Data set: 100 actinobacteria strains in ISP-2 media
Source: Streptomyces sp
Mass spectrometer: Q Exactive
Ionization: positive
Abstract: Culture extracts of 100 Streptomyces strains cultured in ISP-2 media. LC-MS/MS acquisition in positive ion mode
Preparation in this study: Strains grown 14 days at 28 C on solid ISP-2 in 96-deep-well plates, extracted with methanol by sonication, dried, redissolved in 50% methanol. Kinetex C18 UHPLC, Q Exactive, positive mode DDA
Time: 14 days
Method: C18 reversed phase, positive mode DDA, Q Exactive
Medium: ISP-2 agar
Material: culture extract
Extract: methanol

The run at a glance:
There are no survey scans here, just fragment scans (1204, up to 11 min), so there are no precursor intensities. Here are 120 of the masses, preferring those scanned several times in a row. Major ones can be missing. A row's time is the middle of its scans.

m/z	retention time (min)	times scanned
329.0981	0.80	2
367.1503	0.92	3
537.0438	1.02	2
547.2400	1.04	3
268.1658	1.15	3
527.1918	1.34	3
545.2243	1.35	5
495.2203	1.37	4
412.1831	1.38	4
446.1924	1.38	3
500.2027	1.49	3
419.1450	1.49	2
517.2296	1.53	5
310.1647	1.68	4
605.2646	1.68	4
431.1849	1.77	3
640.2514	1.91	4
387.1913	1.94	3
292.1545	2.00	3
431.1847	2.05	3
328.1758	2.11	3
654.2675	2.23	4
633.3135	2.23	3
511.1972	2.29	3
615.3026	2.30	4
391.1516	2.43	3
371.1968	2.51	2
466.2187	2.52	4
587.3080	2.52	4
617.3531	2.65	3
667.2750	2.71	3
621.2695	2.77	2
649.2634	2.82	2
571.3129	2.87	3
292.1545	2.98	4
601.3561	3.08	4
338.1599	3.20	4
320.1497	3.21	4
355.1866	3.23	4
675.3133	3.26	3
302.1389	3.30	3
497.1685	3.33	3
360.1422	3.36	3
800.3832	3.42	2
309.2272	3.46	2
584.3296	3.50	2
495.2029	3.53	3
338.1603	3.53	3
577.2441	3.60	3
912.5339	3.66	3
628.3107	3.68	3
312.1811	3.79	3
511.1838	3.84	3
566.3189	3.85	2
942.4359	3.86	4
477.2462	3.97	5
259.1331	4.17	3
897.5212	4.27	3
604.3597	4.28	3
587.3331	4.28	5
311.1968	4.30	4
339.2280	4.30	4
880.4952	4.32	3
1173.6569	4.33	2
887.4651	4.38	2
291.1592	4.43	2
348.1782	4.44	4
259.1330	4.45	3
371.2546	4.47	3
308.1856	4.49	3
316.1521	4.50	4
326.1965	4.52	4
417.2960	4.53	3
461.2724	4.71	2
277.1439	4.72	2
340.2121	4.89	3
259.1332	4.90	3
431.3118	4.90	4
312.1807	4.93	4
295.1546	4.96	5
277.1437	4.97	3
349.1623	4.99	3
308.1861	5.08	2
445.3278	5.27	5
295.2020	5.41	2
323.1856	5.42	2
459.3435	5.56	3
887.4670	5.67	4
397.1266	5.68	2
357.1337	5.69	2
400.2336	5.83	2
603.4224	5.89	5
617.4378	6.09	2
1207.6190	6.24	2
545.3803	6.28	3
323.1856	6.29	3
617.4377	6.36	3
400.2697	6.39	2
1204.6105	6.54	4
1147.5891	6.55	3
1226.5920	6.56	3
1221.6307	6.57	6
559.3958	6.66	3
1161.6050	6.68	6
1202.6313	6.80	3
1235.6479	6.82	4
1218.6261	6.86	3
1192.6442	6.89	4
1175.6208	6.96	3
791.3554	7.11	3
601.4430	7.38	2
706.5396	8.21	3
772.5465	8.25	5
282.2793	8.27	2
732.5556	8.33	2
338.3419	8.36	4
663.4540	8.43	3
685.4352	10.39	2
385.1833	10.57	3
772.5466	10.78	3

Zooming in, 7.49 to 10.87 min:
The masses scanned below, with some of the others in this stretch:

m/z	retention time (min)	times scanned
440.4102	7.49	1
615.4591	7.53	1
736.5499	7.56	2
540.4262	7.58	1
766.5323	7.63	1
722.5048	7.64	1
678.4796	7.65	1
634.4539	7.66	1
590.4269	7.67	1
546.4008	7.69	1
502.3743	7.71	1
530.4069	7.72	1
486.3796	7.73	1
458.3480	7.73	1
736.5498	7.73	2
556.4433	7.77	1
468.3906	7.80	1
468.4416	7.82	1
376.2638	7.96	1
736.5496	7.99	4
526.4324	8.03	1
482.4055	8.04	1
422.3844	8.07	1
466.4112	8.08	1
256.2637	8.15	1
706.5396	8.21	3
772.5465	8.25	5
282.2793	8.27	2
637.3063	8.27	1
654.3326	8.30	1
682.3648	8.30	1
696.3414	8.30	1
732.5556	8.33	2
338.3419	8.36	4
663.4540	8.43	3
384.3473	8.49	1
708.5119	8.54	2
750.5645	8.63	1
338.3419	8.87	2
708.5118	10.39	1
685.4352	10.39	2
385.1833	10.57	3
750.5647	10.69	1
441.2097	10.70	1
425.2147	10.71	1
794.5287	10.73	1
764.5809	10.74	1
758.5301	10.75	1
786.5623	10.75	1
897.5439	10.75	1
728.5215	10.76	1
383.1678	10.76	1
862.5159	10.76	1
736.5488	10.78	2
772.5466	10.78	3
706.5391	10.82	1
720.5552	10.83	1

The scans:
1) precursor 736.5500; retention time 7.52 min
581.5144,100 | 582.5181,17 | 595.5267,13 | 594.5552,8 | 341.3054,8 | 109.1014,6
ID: Best ion formula, uncertain: C39H79NO9P+.
Peaks:
- 109.1014 C8H13+
- 341.3054 C21H41O3+
- 581.5144 C36H69O5+

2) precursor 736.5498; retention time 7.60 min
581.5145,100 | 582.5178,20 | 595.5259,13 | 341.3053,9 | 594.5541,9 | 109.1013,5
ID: Best ion formula, uncertain: C39H79NO9P+. Likely class: Glycerophospholipids.
Peaks:
- 109.1013 C8H13+
- 341.3053 C21H41O3+
- 581.5145 C36H69O5+

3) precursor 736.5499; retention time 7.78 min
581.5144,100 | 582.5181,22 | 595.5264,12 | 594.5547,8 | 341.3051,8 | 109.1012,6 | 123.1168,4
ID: Best ion formula, uncertain: C39H79NO9P+.
Peaks:
- 109.1012 C8H13+
- 123.1168 C9H15+
- 341.3051 C21H41O3+
- 581.5144 C36H69O5+

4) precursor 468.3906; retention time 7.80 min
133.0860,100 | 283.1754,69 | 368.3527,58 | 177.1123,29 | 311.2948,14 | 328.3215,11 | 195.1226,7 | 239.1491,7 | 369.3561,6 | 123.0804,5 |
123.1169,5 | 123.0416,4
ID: Best ion formula, uncertain: C24H54NO7+. This scan alone may not settle the call.
Peaks:
- 123.0804 C8H11O+
- 123.1169 C9H15+
- 195.1226 C8H19O5+
- 239.1491 C10H23O6+
- 283.1754 C12H27O7+
- 368.3527 C23H46NO2+

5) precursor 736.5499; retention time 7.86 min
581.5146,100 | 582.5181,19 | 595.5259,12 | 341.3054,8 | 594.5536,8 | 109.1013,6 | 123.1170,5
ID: Best ion formula, uncertain: C39H79NO9P+. Likely class: Glycerophospholipids.
Peaks:
- 109.1013 C8H13+
- 123.1170 C9H15+
- 341.3054 C21H41O3+
- 581.5146 C36H69O5+

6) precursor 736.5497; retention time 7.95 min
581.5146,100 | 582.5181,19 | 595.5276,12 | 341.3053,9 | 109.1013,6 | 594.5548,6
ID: Best ion formula, uncertain: C39H79NO9P+. Likely class: Glycerophospholipids.
Peaks:
- 109.1013 C8H13+
- 341.3053 C21H41O3+
- 581.5146 C36H69O5+
- 595.5276 C37H71O5+

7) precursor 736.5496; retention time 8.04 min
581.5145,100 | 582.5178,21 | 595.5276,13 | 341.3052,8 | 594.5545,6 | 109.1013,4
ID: Best ion formula, uncertain: C39H79NO9P+.
Peaks:
- 109.1013 C8H13+
- 341.3052 C21H41O3+
- 581.5145 C36H69O5+
- 595.5276 C37H71O5+

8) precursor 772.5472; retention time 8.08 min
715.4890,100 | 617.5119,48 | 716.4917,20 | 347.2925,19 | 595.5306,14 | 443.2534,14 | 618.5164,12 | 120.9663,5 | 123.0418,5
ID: Best ion formula, uncertain: C40H80NNaO9P+.
Peaks:
- 123.0418 C5H8NaO2+
- 347.2925 C21H40NaO2+
- 443.2534 C21H41NaO6P+
- 715.4890 C37H73NaO9P+ (loss of C3H7N)

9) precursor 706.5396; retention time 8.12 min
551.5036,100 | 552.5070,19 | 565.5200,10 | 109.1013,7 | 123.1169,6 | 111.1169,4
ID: C38H76NO8P, [M+H]+: PC 30:0 or an isomer (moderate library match). Sum composition; the individual chains are not resolved.
Peaks:
- 109.1013 C8H13+
- 111.1169 C8H15+
- 123.1169 C9H15+
- 551.5036 C35H67O4+

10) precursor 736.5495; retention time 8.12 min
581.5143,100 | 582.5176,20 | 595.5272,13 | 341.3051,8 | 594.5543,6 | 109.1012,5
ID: Best ion formula, uncertain: C39H79NO9P+. Likely class: Glycerophospholipids.
Peaks:
- 109.1012 C8H13+
- 341.3051 C21H41O3+
- 581.5143 C36H69O5+
- 595.5272 C37H71O5+

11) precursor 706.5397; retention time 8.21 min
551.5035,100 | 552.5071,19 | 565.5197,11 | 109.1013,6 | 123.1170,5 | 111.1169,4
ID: Tentative: PC 30:0 (C38H76NO8P, [M+H]+).
Peaks:
- 109.1013 C8H13+
- 111.1169 C8H15+
- 123.1170 C9H15+
- 551.5035 C35H67O4+

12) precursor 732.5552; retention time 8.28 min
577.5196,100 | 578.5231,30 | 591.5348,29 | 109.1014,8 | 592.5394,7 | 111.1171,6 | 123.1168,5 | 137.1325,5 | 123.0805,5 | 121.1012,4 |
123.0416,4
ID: Ion formula C40H79NO8P+; adduct and structure open. Likely class: Glycerophospholipids.
Peaks:
- 109.1014 C8H13+
- 111.1171 C8H15+
- 121.1012 C9H13+
- 123.0805 C8H11O+
- 123.1168 C9H15+
- 137.1325 C10H17+
- 577.5196 C37H69O4+
- 591.5348 C38H71O4+

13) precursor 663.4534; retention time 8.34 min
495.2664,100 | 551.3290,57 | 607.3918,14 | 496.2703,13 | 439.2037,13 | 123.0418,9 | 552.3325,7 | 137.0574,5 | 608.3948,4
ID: Formula C42H63O4P, ion [M+H]+. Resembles Tris(2,4-di-tert-butylphenyl)phosphate (CC(C)(C)c1ccc(OP(=O)(Oc2ccc(C(C)(C)C)cc2C(C)(C)C)Oc2ccc(C(C)(C)C)cc2C(C)(C)C)c(C(C)(C)C)c1) but not peak for peak; possibly an isomer.
Peaks:
- 439.2037 C26H32O4P+
- 495.2664 C30H40O4P+
- 551.3290 C34H48O4P+
- 607.3918 C38H56O4P+ (loss of C4H8)

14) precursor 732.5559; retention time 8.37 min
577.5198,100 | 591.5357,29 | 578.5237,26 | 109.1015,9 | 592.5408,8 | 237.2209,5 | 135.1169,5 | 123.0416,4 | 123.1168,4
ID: Ion formula C40H79NO8P+; adduct and structure open. Likely class: Glycerophospholipids.
Peaks:
- 109.1015 C8H13+
- 123.1168 C9H15+
- 135.1169 C10H15+
- 237.2209 C16H29O+
- 577.5198 C37H69O4+
- 591.5357 C38H71O4+

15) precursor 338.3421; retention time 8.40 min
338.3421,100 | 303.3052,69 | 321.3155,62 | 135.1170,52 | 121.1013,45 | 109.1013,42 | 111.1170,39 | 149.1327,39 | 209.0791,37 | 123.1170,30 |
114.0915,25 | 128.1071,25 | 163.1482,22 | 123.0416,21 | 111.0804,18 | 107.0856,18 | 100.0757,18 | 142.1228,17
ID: Level 3: C22H43NO | [M+H]+ | FA 22:1 amide or isomer. The chain is known only by its carbons and double bonds.
Peaks:
- 109.1013 C8H13+
- 111.1170 C8H15+
- 114.0915 C6H12NO+
- 121.1013 C9H13+
- 123.1170 C9H15+
- 128.1071 C7H14NO+
- 135.1170 C10H15+
- 142.1228 C8H16NO+
- 149.1327 C11H17+
- 163.1482 C12H19+
- 303.3052 C22H39+ (loss of H2O + NH3)
- 321.3155 C22H41O+ (loss of NH3)
- 338.3421 C22H44NO+ (precursor)

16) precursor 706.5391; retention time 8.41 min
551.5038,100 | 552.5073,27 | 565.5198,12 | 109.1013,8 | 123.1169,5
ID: C38H76NO8P, [M+H]+: PC 30:0 or an isomer (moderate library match).
Peaks:
- 109.1013 C8H13+
- 123.1169 C9H15+
- 551.5038 C35H67O4+

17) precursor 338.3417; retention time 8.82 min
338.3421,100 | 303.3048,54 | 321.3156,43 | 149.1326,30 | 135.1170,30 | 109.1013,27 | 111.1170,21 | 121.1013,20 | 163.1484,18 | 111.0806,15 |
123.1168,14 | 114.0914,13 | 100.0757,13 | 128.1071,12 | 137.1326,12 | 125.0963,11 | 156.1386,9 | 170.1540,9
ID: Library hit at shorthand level: FA 22:1 amide | C22H43NO | [M+H]+.
Peaks:
- 109.1013 C8H13+
- 111.1170 C8H15+
- 114.0914 C6H12NO+
- 121.1013 C9H13+
- 123.1168 C9H15+
- 128.1071 C7H14NO+
- 135.1170 C10H15+
- 137.1326 C10H17+
- 149.1326 C11H17+
- 156.1386 C9H18NO+
- 163.1484 C12H19+
- 170.1540 C10H20NO+
- 303.3048 C22H39+ (loss of H2O + NH3)
- 321.3156 C22H41O+ (loss of NH3)
- 338.3421 C22H44NO+ (precursor)

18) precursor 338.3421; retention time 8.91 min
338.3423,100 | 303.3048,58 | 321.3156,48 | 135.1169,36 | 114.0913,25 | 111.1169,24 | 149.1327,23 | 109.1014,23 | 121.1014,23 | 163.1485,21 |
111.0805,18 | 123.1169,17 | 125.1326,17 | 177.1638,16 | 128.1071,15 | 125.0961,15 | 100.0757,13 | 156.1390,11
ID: [M+H]+ of FA 22:1 amide, C22H43NO.
Peaks:
- 100.0757 C5H10NO+
- 109.1014 C8H13+
- 111.0805 C7H11O+
- 111.1169 C8H15+
- 114.0913 C6H12NO+
- 121.1014 C9H13+
- 123.1169 C9H15+
- 125.0961 C8H13O+
- 125.1326 C9H17+
- 128.1071 C7H14NO+
- 135.1169 C10H15+
- 149.1327 C11H17+
- 156.1390 C9H18NO+
- 163.1485 C12H19+
- 177.1638 C13H21+
- 303.3048 C22H39+ (loss of H2O + NH3)
- 321.3156 C22H41O+ (loss of NH3)
- 338.3423 C22H44NO+ (precursor)

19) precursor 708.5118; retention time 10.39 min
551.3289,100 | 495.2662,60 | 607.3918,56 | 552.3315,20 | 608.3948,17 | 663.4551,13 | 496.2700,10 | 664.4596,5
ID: Mass differences fit C2H7N to 663.4551. Tentative formulas, best first: C37H76NO7P2+ 0.10.

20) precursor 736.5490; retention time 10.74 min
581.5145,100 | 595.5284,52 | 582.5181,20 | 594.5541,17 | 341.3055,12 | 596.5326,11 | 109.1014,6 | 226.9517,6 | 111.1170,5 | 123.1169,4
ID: Best ion formula, uncertain: C39H79NO9P+. Likely class: Glycerophospholipids.
Peaks:
- 109.1014 C8H13+
- 111.1170 C8H15+
- 123.1169 C9H15+
- 341.3055 C21H41O3+
- 581.5145 C36H69O5+
- 595.5284 C37H71O5+

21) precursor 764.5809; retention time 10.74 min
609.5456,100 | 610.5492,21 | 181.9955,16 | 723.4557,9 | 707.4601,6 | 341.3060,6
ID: Best ion formula, uncertain: C41H83NO9P+.
Peaks:
- 341.3060 C21H41O3+
- 609.5456 C38H73O5+

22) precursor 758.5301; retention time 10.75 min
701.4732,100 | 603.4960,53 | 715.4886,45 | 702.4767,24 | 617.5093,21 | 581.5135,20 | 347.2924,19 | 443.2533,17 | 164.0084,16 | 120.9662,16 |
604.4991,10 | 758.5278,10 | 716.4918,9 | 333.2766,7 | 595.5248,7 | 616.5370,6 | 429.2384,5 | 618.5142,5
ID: A weak lead: PE 34:0;O, C39H78NO9P, [M+Na]+.
Peaks:
- 164.0084 C2H8NNaO4P+
- 333.2766 C20H38NaO2+
- 347.2924 C21H40NaO2+
- 429.2384 C20H39NaO6P+
- 443.2533 C21H41NaO6P+
- 617.5093 C37H70NaO5+
- 701.4732 C36H71NaO9P+ (loss of C3H7N)
- 715.4886 C37H73NaO9P+ (loss of C2H5N)
- 758.5278 C39H78NNaO9P+ (precursor)

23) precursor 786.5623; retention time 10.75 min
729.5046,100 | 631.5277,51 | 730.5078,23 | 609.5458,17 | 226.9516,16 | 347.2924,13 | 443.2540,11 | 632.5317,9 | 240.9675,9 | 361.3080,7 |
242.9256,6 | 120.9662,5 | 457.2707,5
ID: A weak lead: PE 36:0;O, C41H82NO9P, [M+Na]+.
Peaks:
- 347.2924 C21H40NaO2+
- 361.3080 C22H42NaO2+
- 443.2540 C21H41NaO6P+
- 457.2707 C22H43NaO6P+
- 729.5046 C38H75NaO9P+ (loss of C3H7N)

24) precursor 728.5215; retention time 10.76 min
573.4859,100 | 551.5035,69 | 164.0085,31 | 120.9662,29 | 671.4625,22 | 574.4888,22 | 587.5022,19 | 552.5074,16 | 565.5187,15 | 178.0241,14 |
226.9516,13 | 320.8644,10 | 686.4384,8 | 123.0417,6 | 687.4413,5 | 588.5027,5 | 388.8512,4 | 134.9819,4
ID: Probably PE 33:0, C38H76NO8P, as [M+Na]+. Another ion of the same compound would help confirm this.
Peaks:
- 123.0417 C5H8NaO2+
- 134.9819 CH5NaO4P+
- 164.0085 C2H8NNaO4P+
- 178.0241 C3H10NNaO4P+
- 587.5022 C36H68NaO4+
- 671.4625 C35H69NaO8P+ (loss of C3H7N)

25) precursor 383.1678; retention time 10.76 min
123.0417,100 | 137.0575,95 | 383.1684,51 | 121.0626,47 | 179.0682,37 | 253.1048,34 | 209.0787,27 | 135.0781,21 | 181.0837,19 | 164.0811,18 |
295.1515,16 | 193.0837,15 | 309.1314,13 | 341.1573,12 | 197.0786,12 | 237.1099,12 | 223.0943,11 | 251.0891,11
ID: Likely formula C17H28O8 ([M+Na]+, ion C17H28NaO8+).
Peaks:
- 121.0626 C6H10NaO+
- 123.0417 C5H8NaO2+
- 135.0781 C7H12NaO+
- 137.0575 C6H10NaO2+
- 179.0682 C8H12NaO3+
- 181.0837 C8H14NaO3+
- 193.0837 C9H14NaO3+
- 197.0786 C8H14NaO4+
- 209.0787 C9H14NaO4+
- 223.0943 C10H16NaO4+
- 237.1099 C11H18NaO4+
- 251.0891 C11H16NaO5+
- 253.1048 C11H18NaO5+
- 295.1515 C14H24NaO5+ (loss of C3H4O3)
- 309.1314 C14H22NaO6+ (loss of C3H6O2)
- 341.1573 C15H26NaO7+ (loss of C2H2O)
- 383.1684 C17H28NaO8+ (precursor)

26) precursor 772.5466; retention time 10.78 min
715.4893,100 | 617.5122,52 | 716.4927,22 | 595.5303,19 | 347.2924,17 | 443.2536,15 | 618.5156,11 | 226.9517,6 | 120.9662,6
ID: Best ion formula, uncertain: C40H80NNaO9P+.
Peaks:
- 347.2924 C21H40NaO2+
- 443.2536 C21H41NaO6P+
- 715.4893 C37H73NaO9P+ (loss of C3H7N)

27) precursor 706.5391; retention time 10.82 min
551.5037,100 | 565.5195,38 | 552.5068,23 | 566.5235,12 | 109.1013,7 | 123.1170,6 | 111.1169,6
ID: Appears at about the same time as scan 24, and together they fit one molecule, C38H76NO8P, as [M+Na]+ there and [M+H]+ here. Level 3: PE 33:0 | C38H76NO8P | [M+H]+. Only the total of carbons and double bonds is known.
Peaks:
- 109.1013 C8H13+
- 111.1169 C8H15+
- 123.1170 C9H15+
- 551.5037 C35H67O4+
- 565.5195 C36H69O4+

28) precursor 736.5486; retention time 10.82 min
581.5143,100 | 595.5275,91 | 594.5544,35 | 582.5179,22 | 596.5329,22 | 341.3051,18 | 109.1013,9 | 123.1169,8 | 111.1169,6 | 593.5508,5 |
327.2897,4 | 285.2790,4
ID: Ion formula C39H79NO9P+; adduct and structure open. Likely class: Glycerophospholipids.
Peaks:
- 109.1013 C8H13+
- 111.1169 C8H15+
- 123.1169 C9H15+
- 285.2790 C18H37O2+
- 327.2897 C20H39O3+
- 341.3051 C21H41O3+
- 581.5143 C36H69O5+
- 593.5508 C38H73O4+
- 595.5275 C37H71O5+

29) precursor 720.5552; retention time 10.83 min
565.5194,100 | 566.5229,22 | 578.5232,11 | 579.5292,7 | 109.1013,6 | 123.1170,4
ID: Ion formula C39H79NO8P+; adduct and structure open.
Peaks:
- 109.1013 C8H13+
- 123.1170 C9H15+
- 565.5194 C36H69O4+

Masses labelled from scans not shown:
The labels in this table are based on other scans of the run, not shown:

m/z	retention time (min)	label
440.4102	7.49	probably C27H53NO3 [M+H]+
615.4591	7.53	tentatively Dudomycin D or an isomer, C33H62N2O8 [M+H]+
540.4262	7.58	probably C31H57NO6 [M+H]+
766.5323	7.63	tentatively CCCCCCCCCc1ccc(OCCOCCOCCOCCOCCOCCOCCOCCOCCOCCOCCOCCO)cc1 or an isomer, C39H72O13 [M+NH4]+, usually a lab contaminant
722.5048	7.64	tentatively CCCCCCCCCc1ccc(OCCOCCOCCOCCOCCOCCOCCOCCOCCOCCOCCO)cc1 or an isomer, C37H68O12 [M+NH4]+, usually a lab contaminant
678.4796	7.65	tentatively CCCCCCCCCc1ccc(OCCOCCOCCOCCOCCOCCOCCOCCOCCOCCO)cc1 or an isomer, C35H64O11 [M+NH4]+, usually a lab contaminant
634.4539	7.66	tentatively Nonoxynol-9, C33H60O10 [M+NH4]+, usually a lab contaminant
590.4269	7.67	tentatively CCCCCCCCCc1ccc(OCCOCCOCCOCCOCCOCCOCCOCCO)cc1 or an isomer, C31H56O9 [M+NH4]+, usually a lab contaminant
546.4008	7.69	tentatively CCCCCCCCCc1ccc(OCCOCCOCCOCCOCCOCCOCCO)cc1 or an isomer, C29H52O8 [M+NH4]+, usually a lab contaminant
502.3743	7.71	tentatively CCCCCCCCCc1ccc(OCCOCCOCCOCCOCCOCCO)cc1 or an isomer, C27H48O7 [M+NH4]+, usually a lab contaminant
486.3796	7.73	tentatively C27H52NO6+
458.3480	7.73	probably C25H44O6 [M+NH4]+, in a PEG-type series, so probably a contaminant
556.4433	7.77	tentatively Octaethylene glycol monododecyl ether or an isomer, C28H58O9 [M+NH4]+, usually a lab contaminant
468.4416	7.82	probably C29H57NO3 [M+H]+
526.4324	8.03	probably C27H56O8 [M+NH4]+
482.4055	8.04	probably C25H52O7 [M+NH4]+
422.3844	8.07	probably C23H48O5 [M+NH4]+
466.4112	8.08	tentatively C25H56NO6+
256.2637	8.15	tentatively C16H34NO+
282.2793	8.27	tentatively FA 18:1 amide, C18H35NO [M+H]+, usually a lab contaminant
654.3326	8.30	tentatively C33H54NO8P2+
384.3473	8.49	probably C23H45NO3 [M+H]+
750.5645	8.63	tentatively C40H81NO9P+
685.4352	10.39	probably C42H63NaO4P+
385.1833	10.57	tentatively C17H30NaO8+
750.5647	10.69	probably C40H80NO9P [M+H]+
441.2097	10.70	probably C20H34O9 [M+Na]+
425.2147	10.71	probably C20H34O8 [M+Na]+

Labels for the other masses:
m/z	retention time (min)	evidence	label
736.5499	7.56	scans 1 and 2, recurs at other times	tentatively C39H79NO9P+ (perhaps background, or a peak's tail)
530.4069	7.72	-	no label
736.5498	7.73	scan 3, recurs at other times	tentatively C39H79NO9P+ (perhaps background, or a peak's tail)
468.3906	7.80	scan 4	tentatively C24H54NO7+
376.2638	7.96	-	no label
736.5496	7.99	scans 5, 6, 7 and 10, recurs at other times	tentatively C39H79NO9P+ (perhaps background, or a peak's tail)
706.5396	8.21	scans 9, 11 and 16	tentatively PC 30:0 or an isomer, C38H76NO8P [M+H]+
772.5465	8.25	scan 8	tentatively C40H80NNaO9P+
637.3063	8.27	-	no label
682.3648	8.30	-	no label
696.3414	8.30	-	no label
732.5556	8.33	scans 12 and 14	C40H79NO8P+
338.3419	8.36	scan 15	tentatively FA 22:1 amide or an isomer, C22H43NO [M+H]+, usually a lab contaminant
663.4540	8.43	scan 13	tentatively Tris(2,4-di-tert-butylphenyl)phosphate or an isomer, C42H63O4P [M+H]+, usually a lab contaminant
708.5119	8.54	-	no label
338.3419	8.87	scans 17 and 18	putatively FA 22:1 amide, C22H43NO [M+H]+, usually a lab contaminant
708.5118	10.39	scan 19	no label
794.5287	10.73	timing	probably [M+2Na-H]+ of the molecule that gives 750.5647 (C40H80NO9P)
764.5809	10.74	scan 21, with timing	probably [M+H]+ of the molecule that gives 786.5623 (tentatively PE 36:0;O)
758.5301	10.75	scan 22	tentatively PE 34:0;O, C39H78NO9P [M+Na]+
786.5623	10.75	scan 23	tentatively PE 36:0;O, C41H82NO9P [M+Na]+
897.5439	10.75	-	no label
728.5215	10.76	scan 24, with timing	probably [M+Na]+ of the molecule that gives 706.5391 (PE 33:0)
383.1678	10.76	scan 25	probably C17H28O8 [M+Na]+
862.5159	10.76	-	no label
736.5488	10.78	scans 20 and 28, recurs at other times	tentatively C39H79NO9P+ (perhaps background, or a peak's tail)
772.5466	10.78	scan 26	tentatively C40H80NNaO9P+
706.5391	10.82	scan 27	PE 33:0, C38H76NO8P [M+H]+
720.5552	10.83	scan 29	C39H79NO8P+

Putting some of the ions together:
- At 10.69 min, 2 masses probably come from one molecule, C40H80NO9P: 750.5647 [M+H]+ and 794.5287 [M+2Na-H]+.
- At 10.75 min, 2 masses probably come from one molecule, tentatively PE 36:0;O (C41H82NO9P): 786.5623 [M+Na]+ and 764.5809 [M+H]+.
- At 10.82 min, 2 masses probably come from one molecule, PE 33:0 (C38H76NO8P): 706.5391 [M+H]+ and 728.5215 [M+Na]+.